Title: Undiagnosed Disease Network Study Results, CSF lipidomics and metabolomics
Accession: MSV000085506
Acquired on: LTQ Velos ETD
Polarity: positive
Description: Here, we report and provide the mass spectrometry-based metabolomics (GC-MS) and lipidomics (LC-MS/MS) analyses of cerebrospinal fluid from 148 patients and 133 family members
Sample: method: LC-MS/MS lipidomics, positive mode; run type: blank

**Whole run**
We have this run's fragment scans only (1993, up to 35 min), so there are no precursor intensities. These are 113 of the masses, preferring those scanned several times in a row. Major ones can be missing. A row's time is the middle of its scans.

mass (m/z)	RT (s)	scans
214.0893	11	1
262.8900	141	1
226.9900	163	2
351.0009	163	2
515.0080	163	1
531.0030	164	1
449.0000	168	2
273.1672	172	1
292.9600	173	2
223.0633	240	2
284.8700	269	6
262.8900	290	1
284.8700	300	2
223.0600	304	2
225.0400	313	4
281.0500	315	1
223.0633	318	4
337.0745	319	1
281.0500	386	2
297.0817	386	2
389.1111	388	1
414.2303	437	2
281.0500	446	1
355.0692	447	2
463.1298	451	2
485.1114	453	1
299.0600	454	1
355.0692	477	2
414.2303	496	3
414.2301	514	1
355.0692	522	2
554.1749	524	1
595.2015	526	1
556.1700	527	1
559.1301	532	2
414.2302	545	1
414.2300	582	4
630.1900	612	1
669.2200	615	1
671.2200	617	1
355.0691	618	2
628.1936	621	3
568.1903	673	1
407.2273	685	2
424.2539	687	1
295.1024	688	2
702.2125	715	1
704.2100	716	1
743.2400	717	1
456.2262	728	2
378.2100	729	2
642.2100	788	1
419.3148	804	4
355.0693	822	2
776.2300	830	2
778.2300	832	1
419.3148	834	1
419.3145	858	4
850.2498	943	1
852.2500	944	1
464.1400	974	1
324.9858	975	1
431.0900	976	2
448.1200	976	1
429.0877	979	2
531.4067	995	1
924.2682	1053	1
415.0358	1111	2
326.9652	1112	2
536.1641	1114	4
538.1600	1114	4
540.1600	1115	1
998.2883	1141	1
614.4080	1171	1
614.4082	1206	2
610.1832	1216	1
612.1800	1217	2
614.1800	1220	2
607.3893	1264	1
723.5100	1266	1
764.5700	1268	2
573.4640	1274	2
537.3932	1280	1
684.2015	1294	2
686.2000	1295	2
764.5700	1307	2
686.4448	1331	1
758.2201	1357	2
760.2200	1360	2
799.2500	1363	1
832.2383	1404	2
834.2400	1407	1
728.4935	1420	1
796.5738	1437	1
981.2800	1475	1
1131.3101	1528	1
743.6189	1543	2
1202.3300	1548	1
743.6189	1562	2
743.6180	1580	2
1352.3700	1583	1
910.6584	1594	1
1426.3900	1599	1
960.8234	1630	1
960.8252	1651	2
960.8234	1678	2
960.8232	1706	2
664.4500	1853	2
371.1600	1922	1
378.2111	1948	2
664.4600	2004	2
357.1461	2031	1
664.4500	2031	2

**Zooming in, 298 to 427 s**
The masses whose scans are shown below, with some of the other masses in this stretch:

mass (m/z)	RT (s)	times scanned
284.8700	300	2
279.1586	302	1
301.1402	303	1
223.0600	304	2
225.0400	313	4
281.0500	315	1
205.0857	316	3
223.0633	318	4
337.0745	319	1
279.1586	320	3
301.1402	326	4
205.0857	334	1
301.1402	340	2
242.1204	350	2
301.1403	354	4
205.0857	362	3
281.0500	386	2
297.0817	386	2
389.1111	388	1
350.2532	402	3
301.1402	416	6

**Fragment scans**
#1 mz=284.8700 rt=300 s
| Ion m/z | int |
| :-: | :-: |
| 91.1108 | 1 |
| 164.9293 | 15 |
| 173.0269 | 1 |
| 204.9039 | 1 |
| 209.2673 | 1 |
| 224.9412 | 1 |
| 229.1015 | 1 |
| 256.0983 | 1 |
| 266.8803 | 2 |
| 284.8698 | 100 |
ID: Likely inorganic or metal-containing ion.

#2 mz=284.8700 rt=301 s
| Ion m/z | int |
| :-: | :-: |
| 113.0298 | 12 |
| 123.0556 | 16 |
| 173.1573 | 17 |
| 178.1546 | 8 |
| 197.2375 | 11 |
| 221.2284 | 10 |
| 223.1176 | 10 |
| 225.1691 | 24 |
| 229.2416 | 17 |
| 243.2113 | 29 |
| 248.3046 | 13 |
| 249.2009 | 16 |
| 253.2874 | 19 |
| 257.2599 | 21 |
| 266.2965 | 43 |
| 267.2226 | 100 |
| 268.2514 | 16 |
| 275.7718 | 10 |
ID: Likely inorganic or metal-containing ion. A better scan would help confirm this.

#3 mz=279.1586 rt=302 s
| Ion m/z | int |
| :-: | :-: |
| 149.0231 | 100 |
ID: C16H23O4+; most likely C16H22O4 as [M+H]+. No structure assigned.
Possible structures for C16H22O4 [M+H]+ (probability): Diisobutyl phthalate, CC(C)COC(=O)c1ccccc1C(=O)OCC(C)C, p=0.26 | Dibutyl phthalate, CCCCOC(=O)c1ccccc1C(=O)OCCCC, p=0.06 | Octyl hydrogen phthalate, CCCCCCCCOC(=O)c1ccccc1C(=O)O, p=0.05 | something else, p=0.63
Assigned peaks: m/z 149.0231 C8H5O3+

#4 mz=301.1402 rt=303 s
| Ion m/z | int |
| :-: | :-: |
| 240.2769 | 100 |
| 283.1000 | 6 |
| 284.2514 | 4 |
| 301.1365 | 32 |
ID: Ion formula C16H22NaO4+; adduct and structure open. This ion alone may not settle the call.

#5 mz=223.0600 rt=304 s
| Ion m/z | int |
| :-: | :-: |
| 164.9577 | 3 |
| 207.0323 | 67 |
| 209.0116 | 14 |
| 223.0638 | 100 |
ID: Likely siloxane background ion.

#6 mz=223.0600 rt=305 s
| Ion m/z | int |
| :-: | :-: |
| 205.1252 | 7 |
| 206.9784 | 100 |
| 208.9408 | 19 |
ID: Likely siloxane background ion. A better scan would help confirm this.

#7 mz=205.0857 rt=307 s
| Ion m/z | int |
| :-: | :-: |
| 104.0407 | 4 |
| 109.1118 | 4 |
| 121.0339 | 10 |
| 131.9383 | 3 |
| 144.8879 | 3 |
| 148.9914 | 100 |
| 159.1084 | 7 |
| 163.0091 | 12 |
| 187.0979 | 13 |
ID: Ion formula probably C12H13O3+. A better scan would help confirm this. Some main peaks are unassigned, so the spectrum may be mixed.

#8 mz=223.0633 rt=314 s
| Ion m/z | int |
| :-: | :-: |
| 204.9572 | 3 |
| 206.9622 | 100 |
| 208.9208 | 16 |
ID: Ion formula probably C11H12ClN2O+. A better scan would help confirm this. Some main peaks are unassigned, so the spectrum may be mixed.

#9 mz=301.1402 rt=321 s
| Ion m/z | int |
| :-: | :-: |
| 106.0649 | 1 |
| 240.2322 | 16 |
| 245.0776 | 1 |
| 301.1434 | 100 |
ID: Ion formula C16H22NaO4+; adduct and structure open. This ion alone may not settle the call.

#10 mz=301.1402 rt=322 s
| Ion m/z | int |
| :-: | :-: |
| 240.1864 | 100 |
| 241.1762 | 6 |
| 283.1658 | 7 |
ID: Ion formula C16H22NaO4+; adduct and structure open. This ion alone may not settle the call.

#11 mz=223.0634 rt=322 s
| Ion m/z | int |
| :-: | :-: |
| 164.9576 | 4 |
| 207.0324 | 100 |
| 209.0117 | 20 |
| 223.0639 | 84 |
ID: Likely siloxane background ion.

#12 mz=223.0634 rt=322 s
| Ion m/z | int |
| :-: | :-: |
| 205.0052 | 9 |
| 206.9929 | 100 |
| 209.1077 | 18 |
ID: Ion formula probably C11H12ClN2O+. A better scan would help confirm this. Some main peaks are unassigned, so the spectrum may be mixed.

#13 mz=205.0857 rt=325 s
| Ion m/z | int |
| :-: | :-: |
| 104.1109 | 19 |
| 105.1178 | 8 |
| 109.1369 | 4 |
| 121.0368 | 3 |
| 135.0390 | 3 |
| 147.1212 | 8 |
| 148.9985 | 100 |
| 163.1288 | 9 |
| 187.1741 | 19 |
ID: Ion formula probably C12H13O3+. A better scan would help confirm this. Some main peaks are unassigned, so the spectrum may be mixed.

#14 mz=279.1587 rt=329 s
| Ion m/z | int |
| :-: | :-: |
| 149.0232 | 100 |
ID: C16H23O4+; most likely C16H22O4 as [M+H]+. No structure assigned.
Possible structures for C16H22O4 [M+H]+ (probability): Dibutyl phthalate, CCCCOC(=O)c1ccccc1C(=O)OCCCC, p=0.26 | Diisobutyl phthalate, CC(C)COC(=O)c1ccccc1C(=O)OCC(C)C, p=0.06 | Octyl hydrogen phthalate, CCCCCCCCOC(=O)c1ccccc1C(=O)O, p=0.05 | something else, p=0.63
Assigned peaks: m/z 149.0232 C8H5O3+

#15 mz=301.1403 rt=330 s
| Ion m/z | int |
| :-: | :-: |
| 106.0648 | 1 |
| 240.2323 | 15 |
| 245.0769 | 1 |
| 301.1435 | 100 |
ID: Ion formula C16H22NaO4+; adduct and structure open. This ion alone may not settle the call.

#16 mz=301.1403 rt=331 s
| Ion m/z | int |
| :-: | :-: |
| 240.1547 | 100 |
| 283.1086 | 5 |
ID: Ion formula C16H22NaO4+; adduct and structure open. This ion alone may not settle the call. Some main peaks are unassigned, so the spectrum may be mixed.

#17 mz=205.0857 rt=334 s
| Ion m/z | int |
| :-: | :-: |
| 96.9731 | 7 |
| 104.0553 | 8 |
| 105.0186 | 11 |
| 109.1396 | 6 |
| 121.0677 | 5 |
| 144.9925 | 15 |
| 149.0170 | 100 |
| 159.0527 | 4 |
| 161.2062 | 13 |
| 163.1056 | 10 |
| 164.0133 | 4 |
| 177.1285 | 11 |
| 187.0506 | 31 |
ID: Ion formula probably C12H13O3+. A better scan would help confirm this. Some main peaks are unassigned, so the spectrum may be mixed.

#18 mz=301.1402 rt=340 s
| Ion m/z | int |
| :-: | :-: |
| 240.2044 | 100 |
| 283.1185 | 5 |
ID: Ion formula C16H22NaO4+; adduct and structure open. This ion alone may not settle the call.

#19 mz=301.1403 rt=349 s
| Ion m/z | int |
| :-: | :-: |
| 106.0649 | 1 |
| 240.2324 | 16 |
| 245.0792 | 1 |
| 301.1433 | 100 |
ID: Ion formula C16H22NaO4+; adduct and structure open. This ion alone may not settle the call.

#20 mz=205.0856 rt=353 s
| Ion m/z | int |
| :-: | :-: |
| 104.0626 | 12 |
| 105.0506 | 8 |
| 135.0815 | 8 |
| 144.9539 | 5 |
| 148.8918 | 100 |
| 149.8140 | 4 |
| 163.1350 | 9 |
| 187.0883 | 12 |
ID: Ion formula probably C12H13O3+. A better scan would help confirm this. Some main peaks are unassigned, so the spectrum may be mixed.

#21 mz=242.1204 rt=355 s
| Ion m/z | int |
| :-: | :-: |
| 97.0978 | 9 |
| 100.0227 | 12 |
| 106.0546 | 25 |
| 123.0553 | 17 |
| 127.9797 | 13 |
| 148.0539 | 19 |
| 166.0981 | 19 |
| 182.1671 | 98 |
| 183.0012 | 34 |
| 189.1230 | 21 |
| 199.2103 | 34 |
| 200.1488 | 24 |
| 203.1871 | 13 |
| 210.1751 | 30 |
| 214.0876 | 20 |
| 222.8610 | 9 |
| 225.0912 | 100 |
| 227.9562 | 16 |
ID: Ion formula probably C12H20NO2S+. Some main peaks are unassigned, so the spectrum may be mixed.

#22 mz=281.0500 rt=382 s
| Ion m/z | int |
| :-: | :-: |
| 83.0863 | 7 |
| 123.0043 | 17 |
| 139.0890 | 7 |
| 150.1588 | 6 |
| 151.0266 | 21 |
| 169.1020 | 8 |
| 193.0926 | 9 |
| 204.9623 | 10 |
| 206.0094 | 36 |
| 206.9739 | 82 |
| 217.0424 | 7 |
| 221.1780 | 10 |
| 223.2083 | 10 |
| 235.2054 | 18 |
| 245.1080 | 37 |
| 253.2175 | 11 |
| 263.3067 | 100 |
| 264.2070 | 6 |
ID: No annotation.

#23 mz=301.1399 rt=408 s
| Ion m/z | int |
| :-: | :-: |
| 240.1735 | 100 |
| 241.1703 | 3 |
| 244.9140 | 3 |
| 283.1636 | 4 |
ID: Ion formula C16H22NaO4+; adduct and structure open. This ion alone may not settle the call.

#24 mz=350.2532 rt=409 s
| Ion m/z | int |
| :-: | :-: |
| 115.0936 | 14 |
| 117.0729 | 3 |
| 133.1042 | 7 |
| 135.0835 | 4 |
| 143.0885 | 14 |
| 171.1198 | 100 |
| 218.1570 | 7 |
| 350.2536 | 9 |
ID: Ranked ion formulas (unconfirmed): C21H36NOS+, score 0.50.

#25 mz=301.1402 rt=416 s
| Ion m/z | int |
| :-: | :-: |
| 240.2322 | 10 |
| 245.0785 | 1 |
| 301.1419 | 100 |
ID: Ion formula C16H22NaO4+; adduct and structure open. This ion alone may not settle the call.

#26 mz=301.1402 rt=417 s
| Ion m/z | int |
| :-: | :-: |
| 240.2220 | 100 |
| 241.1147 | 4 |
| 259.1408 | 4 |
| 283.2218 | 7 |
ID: Ion formula C16H22NaO4+; adduct and structure open. This ion alone may not settle the call.

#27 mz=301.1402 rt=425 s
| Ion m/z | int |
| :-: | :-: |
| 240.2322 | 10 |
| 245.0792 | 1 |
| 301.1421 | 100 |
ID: Ion formula C16H22NaO4+; adduct and structure open. This ion alone may not settle the call.

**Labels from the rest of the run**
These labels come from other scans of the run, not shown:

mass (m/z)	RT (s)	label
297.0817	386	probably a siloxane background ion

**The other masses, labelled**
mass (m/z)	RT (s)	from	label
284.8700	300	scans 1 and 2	probably an inorganic or metal-containing ion
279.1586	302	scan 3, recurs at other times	probably C16H22O4 [M+H]+ (perhaps background, or a peak's tail)
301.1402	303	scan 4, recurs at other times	probably C16H22NaO4+ (perhaps background, or a peak's tail)
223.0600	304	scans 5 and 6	probably a siloxane background ion
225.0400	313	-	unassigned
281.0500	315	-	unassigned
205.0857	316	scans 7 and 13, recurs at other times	tentatively C12H13O3+ (the spectrum may be mixed) (perhaps background, or a peak's tail)
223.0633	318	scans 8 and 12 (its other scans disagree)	tentatively C11H12ClN2O+ (the spectrum may be mixed)
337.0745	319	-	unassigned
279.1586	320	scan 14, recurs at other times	probably C16H22O4 [M+H]+ (perhaps background, or a peak's tail)
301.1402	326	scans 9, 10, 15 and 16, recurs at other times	probably C16H22NaO4+ (perhaps background, or a peak's tail)
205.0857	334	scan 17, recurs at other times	tentatively C12H13O3+ (the spectrum may be mixed) (perhaps background, or a peak's tail)
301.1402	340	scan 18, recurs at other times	probably C16H22NaO4+ (perhaps background, or a peak's tail)
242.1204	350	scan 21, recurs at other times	tentatively C12H20NO2S+ (the spectrum may be mixed) (perhaps background, or a peak's tail)
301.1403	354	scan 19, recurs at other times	probably C16H22NaO4+ (perhaps background, or a peak's tail)
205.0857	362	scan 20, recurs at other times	tentatively C12H13O3+ (the spectrum may be mixed) (perhaps background, or a peak's tail)
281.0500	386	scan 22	unassigned
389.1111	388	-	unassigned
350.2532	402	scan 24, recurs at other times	unassigned (perhaps background, or a peak's tail)
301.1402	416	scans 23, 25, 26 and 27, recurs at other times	probably C16H22NaO4+ (perhaps background, or a peak's tail)